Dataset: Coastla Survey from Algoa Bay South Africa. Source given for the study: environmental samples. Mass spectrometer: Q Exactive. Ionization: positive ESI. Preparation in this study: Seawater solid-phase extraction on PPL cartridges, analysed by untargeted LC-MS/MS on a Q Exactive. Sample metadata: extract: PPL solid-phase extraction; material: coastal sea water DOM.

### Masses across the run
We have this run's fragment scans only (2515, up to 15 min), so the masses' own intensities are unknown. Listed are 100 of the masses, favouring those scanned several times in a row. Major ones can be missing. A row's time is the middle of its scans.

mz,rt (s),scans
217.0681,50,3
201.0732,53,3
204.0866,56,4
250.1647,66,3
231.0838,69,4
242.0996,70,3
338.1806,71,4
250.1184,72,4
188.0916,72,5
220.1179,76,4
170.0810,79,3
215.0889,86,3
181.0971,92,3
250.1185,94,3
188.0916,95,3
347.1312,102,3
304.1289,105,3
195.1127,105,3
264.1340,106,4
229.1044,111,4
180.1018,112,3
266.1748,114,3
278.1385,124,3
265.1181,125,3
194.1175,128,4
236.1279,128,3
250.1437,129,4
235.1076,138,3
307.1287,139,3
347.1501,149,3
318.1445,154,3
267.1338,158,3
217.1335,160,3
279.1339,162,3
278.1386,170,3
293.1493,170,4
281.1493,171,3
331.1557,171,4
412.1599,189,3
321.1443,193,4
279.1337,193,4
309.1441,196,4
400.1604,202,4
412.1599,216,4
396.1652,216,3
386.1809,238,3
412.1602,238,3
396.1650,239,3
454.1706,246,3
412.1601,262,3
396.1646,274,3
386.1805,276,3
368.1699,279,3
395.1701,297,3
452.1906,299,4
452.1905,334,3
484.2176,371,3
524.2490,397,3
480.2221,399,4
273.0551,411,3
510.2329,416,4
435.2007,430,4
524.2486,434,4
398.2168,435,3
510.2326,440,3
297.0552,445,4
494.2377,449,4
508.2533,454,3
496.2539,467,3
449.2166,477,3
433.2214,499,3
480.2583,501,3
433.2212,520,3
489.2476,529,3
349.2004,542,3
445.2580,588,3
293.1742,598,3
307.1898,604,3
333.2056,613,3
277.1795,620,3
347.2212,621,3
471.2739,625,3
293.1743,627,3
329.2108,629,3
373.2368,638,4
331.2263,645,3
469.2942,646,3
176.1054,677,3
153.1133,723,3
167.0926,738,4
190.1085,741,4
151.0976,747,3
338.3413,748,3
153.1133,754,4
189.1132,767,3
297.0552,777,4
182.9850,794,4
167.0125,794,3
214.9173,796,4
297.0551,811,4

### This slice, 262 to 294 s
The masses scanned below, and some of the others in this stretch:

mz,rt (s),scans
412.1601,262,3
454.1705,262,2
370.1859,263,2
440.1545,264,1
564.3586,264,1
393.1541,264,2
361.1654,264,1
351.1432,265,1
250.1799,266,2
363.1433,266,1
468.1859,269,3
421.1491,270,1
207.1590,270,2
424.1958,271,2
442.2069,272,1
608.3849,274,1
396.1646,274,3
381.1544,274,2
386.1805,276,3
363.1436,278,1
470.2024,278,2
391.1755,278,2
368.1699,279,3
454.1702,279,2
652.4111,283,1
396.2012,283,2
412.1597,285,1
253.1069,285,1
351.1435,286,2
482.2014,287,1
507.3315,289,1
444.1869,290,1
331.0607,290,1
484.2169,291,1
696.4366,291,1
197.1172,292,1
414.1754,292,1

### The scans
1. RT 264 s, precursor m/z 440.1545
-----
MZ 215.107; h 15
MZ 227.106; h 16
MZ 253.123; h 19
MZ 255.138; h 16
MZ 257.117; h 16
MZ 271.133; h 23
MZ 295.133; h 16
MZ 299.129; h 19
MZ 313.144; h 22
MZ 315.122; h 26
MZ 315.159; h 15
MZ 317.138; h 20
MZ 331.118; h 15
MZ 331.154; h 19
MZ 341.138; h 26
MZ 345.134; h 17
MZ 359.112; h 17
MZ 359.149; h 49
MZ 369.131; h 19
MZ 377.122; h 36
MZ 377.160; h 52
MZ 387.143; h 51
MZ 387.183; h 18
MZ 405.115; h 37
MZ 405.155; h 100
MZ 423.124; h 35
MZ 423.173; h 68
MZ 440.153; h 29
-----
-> No confident match or formula.

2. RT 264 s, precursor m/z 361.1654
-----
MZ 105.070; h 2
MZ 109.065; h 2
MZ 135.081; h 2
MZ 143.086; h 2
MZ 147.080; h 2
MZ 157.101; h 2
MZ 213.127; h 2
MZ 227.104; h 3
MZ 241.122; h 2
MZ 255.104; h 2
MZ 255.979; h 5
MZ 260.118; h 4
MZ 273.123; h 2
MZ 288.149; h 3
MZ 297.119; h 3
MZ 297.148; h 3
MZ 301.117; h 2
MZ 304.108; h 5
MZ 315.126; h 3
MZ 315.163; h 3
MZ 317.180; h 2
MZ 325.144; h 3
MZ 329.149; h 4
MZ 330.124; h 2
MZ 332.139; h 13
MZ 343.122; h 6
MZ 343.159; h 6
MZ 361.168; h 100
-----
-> Losses from the precursor: CH5N to 330.124, C2H6O to 315.126. By mass alone: 143.086 C11H11+, 109.065 C7H9O+, 105.070 C8H9+.

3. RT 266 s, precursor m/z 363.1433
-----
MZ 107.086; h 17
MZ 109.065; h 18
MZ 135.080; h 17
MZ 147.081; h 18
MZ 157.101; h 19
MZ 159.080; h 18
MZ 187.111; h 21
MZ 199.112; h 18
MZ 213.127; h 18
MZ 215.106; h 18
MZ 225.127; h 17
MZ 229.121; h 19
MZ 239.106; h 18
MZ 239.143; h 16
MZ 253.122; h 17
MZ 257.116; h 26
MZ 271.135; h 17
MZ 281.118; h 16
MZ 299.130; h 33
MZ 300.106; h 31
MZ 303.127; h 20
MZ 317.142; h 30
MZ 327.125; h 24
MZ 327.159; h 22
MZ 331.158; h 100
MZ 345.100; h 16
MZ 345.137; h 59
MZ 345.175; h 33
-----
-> By mass alone: 109.065 C7H9O+, 107.086 C8H11+.

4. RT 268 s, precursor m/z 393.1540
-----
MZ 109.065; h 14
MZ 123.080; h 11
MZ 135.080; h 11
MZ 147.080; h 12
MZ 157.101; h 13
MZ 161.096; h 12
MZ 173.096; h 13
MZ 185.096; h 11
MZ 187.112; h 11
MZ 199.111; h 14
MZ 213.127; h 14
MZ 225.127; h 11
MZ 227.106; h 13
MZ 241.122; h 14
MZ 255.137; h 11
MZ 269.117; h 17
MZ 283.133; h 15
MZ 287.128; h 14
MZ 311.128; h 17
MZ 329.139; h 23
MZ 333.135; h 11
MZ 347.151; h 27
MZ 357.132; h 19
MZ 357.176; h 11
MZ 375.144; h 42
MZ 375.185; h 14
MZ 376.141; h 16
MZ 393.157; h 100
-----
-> Ion formula C20H25O8+; adduct and structure open. Estimated probability 1.00.
Assigned peaks:
m/z 109.065 C7H9O+
m/z 147.080 C10H11O+
m/z 185.096 C13H13O+
m/z 199.111 C14H15O+
m/z 225.127 C16H17O+
m/z 227.106 C15H15O2+
m/z 241.122 C16H17O2+
m/z 269.117 C17H17O3+
m/z 283.133 C18H19O3+
m/z 287.128 C17H19O4+
m/z 311.128 C19H19O4+
m/z 329.139 C19H21O5+ (loss of CH2O2 + H2O)
m/z 333.135 C18H21O6+ (loss of C2H4O2)
m/z 347.151 C19H23O6+ (loss of CH2O2)
m/z 375.144 C20H23O7+ (loss of H2O)
m/z 393.157 C20H25O8+ (precursor)

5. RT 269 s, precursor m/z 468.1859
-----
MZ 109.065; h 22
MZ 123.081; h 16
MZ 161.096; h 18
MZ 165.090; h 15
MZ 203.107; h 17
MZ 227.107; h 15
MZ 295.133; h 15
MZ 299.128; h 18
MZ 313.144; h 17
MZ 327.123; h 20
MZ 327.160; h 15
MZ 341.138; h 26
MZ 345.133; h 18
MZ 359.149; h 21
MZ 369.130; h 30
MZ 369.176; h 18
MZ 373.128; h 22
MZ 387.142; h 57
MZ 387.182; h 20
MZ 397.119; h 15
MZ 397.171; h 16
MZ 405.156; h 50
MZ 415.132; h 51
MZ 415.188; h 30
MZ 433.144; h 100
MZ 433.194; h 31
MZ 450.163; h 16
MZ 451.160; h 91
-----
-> C22H30NO10+; most likely C22H26O10 as [M+NH4]+. No structure assigned. Estimated probability 0.85.
Assigned peaks:
m/z 109.065 C7H9O+
m/z 203.107 C13H15O2+
m/z 227.107 C15H15O2+
m/z 295.133 C19H19O3+
m/z 299.128 C18H19O4+
m/z 313.144 C19H21O4+
m/z 327.123 C19H19O5+
m/z 327.160 C20H23O4+
m/z 341.138 C20H21O5+
m/z 345.133 C19H21O6+
m/z 359.149 C20H23O6+
m/z 373.128 C20H21O7+
m/z 405.156 C21H25O8+ (loss of CH5NO2)
m/z 451.160 C22H27O10+ (loss of NH3)

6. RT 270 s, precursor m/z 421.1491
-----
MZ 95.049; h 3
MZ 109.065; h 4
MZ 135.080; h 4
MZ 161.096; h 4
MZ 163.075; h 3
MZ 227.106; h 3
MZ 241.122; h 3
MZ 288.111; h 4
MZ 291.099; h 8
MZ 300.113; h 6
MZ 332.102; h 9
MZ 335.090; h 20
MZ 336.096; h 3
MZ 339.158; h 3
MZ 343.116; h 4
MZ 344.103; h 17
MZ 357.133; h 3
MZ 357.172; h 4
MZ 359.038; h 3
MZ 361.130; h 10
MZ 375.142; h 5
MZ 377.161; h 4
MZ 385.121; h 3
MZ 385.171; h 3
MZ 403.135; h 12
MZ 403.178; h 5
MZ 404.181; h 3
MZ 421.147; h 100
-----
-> Losses from the precursor: CO2 to 377.161, C2H4O2 to 361.130. By mass alone: 109.065 C7H9O+, 95.049 C6H7O+.

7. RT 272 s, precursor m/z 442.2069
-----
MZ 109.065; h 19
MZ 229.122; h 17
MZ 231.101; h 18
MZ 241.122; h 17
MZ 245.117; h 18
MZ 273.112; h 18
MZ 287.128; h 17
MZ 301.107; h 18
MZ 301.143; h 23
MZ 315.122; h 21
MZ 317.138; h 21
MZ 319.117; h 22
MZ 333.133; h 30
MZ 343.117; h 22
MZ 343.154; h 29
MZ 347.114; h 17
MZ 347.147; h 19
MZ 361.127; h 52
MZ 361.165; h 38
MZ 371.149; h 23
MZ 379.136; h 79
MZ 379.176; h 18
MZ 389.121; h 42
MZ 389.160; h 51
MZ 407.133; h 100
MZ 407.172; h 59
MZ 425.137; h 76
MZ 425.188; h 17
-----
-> C21H32NO9+; most likely C21H28O9 as [M+NH4]+. No structure assigned. Estimated probability 0.88.
Assigned peaks:
m/z 109.065 C7H9O+
m/z 229.122 C15H17O2+
m/z 231.101 C14H15O3+
m/z 241.122 C16H17O2+
m/z 245.117 C15H17O3+
m/z 301.143 C18H21O4+
m/z 317.138 C18H21O5+
m/z 333.133 C18H21O6+
m/z 343.154 C20H23O5+
m/z 347.114 C18H19O7+
m/z 361.165 C20H25O6+
m/z 371.149 C21H23O6+
m/z 379.176 C20H27O7+ (loss of CH5NO2)
m/z 389.160 C21H25O7+ (loss of 2 H2O + NH3)
m/z 407.172 C21H27O8+ (loss of H2O + NH3)

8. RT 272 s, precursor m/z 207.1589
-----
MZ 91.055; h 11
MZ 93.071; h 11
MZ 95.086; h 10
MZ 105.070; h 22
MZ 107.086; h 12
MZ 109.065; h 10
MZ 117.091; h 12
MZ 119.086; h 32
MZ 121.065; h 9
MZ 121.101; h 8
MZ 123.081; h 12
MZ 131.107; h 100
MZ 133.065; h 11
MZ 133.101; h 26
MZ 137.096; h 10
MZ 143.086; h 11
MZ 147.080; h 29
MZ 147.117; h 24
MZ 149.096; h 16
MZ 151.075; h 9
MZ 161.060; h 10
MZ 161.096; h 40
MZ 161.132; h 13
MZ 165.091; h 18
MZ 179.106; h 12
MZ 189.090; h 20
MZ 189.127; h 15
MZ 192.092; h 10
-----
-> C10H23O4+; most likely C10H22O4 as [M+H]+. No structure assigned.

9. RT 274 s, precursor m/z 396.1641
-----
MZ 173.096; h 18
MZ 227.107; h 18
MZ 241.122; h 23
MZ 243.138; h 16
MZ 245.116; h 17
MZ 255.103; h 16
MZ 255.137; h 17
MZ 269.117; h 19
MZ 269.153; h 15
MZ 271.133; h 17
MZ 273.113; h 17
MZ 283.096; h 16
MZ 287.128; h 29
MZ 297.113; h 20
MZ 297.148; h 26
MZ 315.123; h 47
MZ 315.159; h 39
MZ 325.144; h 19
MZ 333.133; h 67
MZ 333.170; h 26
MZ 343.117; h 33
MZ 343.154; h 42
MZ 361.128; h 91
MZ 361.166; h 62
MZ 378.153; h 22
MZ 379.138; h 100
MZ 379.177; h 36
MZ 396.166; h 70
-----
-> C19H26NO8+; most likely C19H22O8 as [M+NH4]+. No structure assigned. Estimated probability 0.90.
Assigned peaks:
m/z 227.107 C15H15O2+
m/z 243.138 C16H19O2+
m/z 255.103 C16H15O3+
m/z 269.117 C17H17O3+
m/z 271.133 C17H19O3+
m/z 273.113 C16H17O4+
m/z 283.096 C17H15O4+
m/z 287.128 C17H19O4+
m/z 297.113 C18H17O4+
m/z 315.123 C18H19O5+
m/z 333.133 C18H21O6+ (loss of CH5NO2)
m/z 361.128 C19H21O7+ (loss of H2O + NH3)
m/z 379.138 C19H23O8+ (loss of NH3)
m/z 396.166 C19H26NO8+ (precursor)

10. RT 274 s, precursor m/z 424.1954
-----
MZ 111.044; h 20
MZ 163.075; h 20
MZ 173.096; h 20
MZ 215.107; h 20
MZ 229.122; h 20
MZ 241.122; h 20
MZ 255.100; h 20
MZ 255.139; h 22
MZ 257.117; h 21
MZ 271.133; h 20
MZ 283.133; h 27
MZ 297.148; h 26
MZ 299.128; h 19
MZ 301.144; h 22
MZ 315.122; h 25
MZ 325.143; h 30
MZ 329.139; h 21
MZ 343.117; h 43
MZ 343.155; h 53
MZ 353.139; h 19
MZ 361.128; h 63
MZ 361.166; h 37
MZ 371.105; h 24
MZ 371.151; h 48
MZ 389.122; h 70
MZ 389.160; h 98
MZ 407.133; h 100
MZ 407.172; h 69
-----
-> C21H30NO8+; most likely C21H26O8 as [M+NH4]+. No structure assigned. Estimated probability 0.91.
Assigned peaks:
m/z 111.044 C6H7O2+
m/z 163.075 C10H11O2+
m/z 215.107 C14H15O2+
m/z 229.122 C15H17O2+
m/z 255.139 C17H19O2+
m/z 271.133 C17H19O3+
m/z 283.133 C18H19O3+
m/z 297.148 C19H21O3+
m/z 299.128 C18H19O4+
m/z 301.144 C18H21O4+
m/z 315.122 C18H19O5+
m/z 325.143 C20H21O4+
m/z 329.139 C19H21O5+
m/z 343.155 C20H23O5+
m/z 353.139 C21H21O5+
m/z 361.128 C19H21O7+
m/z 361.166 C20H25O6+ (loss of CH5NO2)
m/z 371.151 C21H23O6+ (loss of 2 H2O + NH3)
m/z 389.160 C21H25O7+ (loss of H2O + NH3)
m/z 407.172 C21H27O8+ (loss of NH3)

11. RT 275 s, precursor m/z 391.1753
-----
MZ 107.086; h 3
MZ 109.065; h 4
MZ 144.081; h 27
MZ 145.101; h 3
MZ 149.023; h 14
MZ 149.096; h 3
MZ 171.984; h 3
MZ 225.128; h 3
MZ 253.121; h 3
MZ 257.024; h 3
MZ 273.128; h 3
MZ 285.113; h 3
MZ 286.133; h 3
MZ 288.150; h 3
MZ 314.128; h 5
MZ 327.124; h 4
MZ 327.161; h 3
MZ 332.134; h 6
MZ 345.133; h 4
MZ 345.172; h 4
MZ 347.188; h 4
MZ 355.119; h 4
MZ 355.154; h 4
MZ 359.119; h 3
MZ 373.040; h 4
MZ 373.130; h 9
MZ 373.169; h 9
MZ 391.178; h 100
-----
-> Losses from the precursor: CH2O2 to 345.172, CH2O2 + H2O to 327.161. By mass alone: 144.081 C10H10N+, 109.065 C7H9O+, 107.086 C8H11+.

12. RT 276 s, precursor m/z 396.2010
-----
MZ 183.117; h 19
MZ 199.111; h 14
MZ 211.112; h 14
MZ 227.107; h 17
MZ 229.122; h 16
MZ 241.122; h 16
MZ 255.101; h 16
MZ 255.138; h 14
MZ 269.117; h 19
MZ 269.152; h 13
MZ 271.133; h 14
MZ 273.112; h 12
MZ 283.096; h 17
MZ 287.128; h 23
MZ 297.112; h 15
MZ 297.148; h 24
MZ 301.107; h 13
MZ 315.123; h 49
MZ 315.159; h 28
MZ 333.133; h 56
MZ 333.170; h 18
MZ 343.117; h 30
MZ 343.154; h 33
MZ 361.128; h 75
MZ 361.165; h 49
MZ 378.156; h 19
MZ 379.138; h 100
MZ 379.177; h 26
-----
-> C20H30NO7+; most likely C20H26O7 as [M+NH4]+. No structure assigned. Estimated probability 0.97.
Assigned peaks:
m/z 183.117 C14H15+
m/z 199.111 C14H15O+
m/z 211.112 C15H15O+
m/z 229.122 C15H17O2+
m/z 255.138 C17H19O2+
m/z 269.117 C17H17O3+
m/z 271.133 C17H19O3+
m/z 283.096 C17H15O4+
m/z 287.128 C17H19O4+
m/z 297.112 C18H17O4+
m/z 297.148 C19H21O3+
m/z 301.107 C17H17O5+
m/z 315.123 C18H19O5+
m/z 315.159 C19H23O4+
m/z 333.133 C18H21O6+
m/z 333.170 C19H25O5+ (loss of CH5NO2)
m/z 343.154 C20H23O5+ (loss of 2 H2O + NH3)
m/z 361.165 C20H25O6+ (loss of H2O + NH3)
m/z 379.177 C20H27O7+ (loss of NH3)

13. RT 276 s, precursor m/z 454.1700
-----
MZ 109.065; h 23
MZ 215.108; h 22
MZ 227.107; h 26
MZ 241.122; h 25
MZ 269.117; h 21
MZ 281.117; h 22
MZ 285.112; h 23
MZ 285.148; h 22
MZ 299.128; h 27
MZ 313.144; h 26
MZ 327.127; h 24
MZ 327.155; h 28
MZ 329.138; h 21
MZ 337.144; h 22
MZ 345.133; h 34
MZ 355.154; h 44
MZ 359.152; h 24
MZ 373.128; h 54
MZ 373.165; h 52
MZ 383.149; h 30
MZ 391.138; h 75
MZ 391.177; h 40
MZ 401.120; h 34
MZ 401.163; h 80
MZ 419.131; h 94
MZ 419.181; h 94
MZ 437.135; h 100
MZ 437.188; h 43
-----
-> Best ion formula, uncertain: C21H28NO10+. A better scan would help confirm this.

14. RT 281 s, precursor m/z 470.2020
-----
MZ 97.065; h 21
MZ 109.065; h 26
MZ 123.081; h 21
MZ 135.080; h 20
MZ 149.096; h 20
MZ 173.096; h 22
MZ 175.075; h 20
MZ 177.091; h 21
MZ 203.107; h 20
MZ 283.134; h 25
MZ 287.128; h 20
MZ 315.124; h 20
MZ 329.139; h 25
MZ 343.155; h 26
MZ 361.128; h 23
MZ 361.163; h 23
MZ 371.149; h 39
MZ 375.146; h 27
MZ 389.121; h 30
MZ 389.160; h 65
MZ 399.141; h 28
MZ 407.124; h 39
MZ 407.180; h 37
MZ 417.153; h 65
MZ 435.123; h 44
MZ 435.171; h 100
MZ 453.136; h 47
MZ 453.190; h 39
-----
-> By mass alone: 109.065 C7H9O+, 97.065 C6H9O+.

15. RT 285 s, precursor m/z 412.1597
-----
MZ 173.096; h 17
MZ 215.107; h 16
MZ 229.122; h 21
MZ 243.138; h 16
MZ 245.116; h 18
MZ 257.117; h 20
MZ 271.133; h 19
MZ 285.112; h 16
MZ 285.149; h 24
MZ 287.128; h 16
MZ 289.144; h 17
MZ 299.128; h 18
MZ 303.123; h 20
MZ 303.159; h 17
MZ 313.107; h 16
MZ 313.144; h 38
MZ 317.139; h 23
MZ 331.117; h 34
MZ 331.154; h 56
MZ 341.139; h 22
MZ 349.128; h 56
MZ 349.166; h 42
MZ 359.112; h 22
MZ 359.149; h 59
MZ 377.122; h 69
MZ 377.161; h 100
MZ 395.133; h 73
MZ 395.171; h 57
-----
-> C19H26NO9+; most likely C19H22O9 as [M+NH4]+. No structure assigned. Estimated probability 0.88.
Assigned peaks:
m/z 215.107 C14H15O2+
m/z 229.122 C15H17O2+
m/z 243.138 C16H19O2+
m/z 257.117 C16H17O3+
m/z 271.133 C17H19O3+
m/z 285.112 C17H17O4+
m/z 285.149 C18H21O3+
m/z 287.128 C17H19O4+
m/z 289.144 C17H21O4+
m/z 299.128 C18H19O4+
m/z 303.123 C17H19O5+
m/z 303.159 C18H23O4+
m/z 313.107 C18H17O5+
m/z 317.139 C18H21O5+ (loss of CH5NO4)
m/z 331.117 C18H19O6+
m/z 349.128 C18H21O7+ (loss of CH5NO2)
m/z 395.133 C19H23O9+ (loss of NH3)

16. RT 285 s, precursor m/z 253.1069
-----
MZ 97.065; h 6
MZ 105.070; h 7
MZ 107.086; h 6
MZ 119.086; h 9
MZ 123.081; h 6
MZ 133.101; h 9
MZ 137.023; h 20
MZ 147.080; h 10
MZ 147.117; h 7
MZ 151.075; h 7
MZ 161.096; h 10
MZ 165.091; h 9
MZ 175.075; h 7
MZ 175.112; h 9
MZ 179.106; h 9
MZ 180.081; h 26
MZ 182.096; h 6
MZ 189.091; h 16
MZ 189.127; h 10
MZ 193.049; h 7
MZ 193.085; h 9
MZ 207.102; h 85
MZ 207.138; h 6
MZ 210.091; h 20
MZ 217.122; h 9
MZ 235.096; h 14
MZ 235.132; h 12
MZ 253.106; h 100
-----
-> C13H17O5+; most likely C13H16O5 as [M+H]+. No structure assigned. Estimated probability 0.80.
Assigned peaks:
m/z 97.065 C6H9O+
m/z 105.070 C8H9+
m/z 107.086 C8H11+
m/z 119.086 C9H11+
m/z 137.023 C7H5O3+
m/z 147.080 C10H11O+
m/z 147.117 C11H15+
m/z 151.075 C9H11O2+
m/z 165.091 C10H13O2+ (loss of C3H4O3)
m/z 175.075 C11H11O2+ (loss of C2H6O3)
m/z 175.112 C12H15O+ (loss of CH2O4)
m/z 179.106 C11H15O2+ (loss of C2H2O3)
m/z 189.091 C12H13O2+ (loss of CH2O2 + H2O)
m/z 193.049 C10H9O4+ (loss of C3H8O)
m/z 193.085 C11H13O3+ (loss of C2H4O2)
m/z 207.102 C12H15O3+ (loss of CH2O2)
m/z 235.096 C13H15O4+ (loss of H2O)
m/z 253.106 C13H17O5+ (precursor)

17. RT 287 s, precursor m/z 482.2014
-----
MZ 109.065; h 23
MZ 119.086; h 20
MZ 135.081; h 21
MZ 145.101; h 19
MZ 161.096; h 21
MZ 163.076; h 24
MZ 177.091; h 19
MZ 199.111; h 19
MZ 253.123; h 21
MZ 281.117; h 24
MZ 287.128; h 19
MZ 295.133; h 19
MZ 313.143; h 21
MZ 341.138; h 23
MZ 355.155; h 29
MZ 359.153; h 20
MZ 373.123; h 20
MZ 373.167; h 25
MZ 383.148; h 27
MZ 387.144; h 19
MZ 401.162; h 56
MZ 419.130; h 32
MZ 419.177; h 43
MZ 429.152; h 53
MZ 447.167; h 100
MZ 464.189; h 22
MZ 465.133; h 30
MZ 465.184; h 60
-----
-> Losses from the precursor: H2O + NH3 to 447.167. By mass alone: 119.086 C9H11+, 109.065 C7H9O+.

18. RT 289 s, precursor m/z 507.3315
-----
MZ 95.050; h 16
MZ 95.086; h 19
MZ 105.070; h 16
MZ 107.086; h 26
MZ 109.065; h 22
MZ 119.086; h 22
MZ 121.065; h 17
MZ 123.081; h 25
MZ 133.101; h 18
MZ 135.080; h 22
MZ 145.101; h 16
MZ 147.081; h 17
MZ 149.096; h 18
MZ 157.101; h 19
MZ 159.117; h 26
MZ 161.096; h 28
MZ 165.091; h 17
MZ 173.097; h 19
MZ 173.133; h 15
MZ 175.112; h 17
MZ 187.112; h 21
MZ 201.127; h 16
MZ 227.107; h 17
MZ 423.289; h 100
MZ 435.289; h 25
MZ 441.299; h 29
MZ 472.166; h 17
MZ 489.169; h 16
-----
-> Best ion formula, uncertain: C29H47O7+. Estimated probability 0.81.
Assigned peaks:
m/z 95.050 C6H7O+
m/z 95.086 C7H11+
m/z 105.070 C8H9+
m/z 107.086 C8H11+
m/z 109.065 C7H9O+
m/z 119.086 C9H11+
m/z 121.065 C8H9O+
m/z 147.081 C10H11O+
m/z 165.091 C10H13O2+
m/z 173.133 C13H17+
m/z 175.112 C12H15O+
m/z 201.127 C14H17O+
m/z 227.107 C15H15O2+
m/z 423.289 C28H39O3+
m/z 435.289 C29H39O3+

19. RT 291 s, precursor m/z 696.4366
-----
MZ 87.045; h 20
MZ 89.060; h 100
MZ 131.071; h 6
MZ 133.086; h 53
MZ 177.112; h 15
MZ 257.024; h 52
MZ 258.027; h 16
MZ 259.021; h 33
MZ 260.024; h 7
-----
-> [M+NH4]+ of C30H62O16; best candidate, uncertain: HO-PEG15-OH, OCCOCCOCCOCCOCCOCCOCCOCCOCCOCCOCCOCCOCCOCCOCCO. Estimated probability 0.58. Class: Organooxygen compounds.
Assigned peaks:
m/z 87.045 C4H7O2+
m/z 89.060 C4H9O2+
m/z 131.071 C6H11O3+
m/z 177.112 C8H17O4+
Structure candidates for C30H62O16 [M+NH4]+, most likely first:
0.58 HO-PEG15-OH, OCCOCCOCCOCCOCCOCCOCCOCCOCCOCCOCCOCCOCCOCCOCCO
0.42 other

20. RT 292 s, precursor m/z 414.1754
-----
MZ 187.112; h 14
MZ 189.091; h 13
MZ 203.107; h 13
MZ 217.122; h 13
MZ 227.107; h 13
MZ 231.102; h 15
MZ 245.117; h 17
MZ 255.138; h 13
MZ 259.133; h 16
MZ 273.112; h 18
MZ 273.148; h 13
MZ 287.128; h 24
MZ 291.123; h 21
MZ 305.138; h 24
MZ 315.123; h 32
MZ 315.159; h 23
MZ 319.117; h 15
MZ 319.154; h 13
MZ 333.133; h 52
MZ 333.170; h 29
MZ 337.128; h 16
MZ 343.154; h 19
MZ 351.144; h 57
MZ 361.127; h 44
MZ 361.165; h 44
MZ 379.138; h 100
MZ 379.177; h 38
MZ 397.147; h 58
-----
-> C19H28NO9+; most likely C19H24O9 as [M+NH4]+. No structure assigned. Estimated probability 0.95.
Assigned peaks:
m/z 189.091 C12H13O2+
m/z 203.107 C13H15O2+
m/z 217.122 C14H17O2+
m/z 227.107 C15H15O2+
m/z 231.102 C14H15O3+
m/z 245.117 C15H17O3+
m/z 255.138 C17H19O2+
m/z 259.133 C16H19O3+
m/z 273.112 C16H17O4+
m/z 273.148 C17H21O3+
m/z 287.128 C17H19O4+
m/z 291.123 C16H19O5+
m/z 305.138 C17H21O5+
m/z 315.123 C18H19O5+
m/z 319.117 C17H19O6+
m/z 319.154 C18H23O5+ (loss of CH5NO4)
m/z 333.133 C18H21O6+
m/z 337.128 C17H21O7+ (loss of C2H7NO2)
m/z 351.144 C18H23O7+ (loss of CH5NO2)

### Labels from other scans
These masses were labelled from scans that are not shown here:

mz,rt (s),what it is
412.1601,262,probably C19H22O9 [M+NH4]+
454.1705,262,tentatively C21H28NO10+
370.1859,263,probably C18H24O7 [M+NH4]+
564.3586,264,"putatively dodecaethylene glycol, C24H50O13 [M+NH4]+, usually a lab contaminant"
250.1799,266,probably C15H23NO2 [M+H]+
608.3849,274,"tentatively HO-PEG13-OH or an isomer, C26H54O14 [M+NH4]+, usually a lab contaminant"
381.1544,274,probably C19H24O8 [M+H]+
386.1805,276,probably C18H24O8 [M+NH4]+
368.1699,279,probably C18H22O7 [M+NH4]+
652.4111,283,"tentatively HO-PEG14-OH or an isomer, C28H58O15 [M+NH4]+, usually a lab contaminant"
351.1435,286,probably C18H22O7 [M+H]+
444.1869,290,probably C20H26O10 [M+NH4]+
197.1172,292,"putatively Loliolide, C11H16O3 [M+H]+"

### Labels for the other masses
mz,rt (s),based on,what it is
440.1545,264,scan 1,unassigned
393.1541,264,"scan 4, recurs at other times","C20H25O8+ (perhaps background, or a peak's tail)"
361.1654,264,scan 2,unassigned
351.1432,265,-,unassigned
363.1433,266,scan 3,unassigned
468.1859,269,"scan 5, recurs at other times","probably C22H26O10 [M+NH4]+ (perhaps background, or a peak's tail)"
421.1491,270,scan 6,unassigned
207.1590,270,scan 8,probably C10H22O4 [M+H]+
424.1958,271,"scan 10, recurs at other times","probably C21H26O8 [M+NH4]+ (perhaps background, or a peak's tail)"
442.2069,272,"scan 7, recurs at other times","probably C21H28O9 [M+NH4]+ (perhaps background, or a peak's tail)"
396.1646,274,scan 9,probably C19H22O8 [M+NH4]+
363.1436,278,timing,probably [M+H-H2O]+ of the molecule that gives 381.1544 (C19H24O8)
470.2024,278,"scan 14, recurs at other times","unassigned (perhaps background, or a peak's tail)"
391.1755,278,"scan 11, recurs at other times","unassigned (perhaps background, or a peak's tail)"
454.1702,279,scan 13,tentatively C21H28NO10+
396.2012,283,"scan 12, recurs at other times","probably C20H26O7 [M+NH4]+ (perhaps background, or a peak's tail)"
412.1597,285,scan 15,probably C19H22O9 [M+NH4]+
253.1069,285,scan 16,probably C13H16O5 [M+H]+
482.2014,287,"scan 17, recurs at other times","unassigned (perhaps background, or a peak's tail)"
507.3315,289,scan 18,tentatively C29H47O7+
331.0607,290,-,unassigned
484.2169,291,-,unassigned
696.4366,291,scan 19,"tentatively HO-PEG15-OH, C30H62O16 [M+NH4]+, usually a lab contaminant"
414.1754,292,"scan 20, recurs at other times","probably C19H24O9 [M+NH4]+ (perhaps background, or a peak's tail)"

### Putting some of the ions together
- At 274 s, 2 masses probably come from one molecule, C19H24O8: 381.1544 [M+H]+ and 363.1436 [M+H-H2O]+.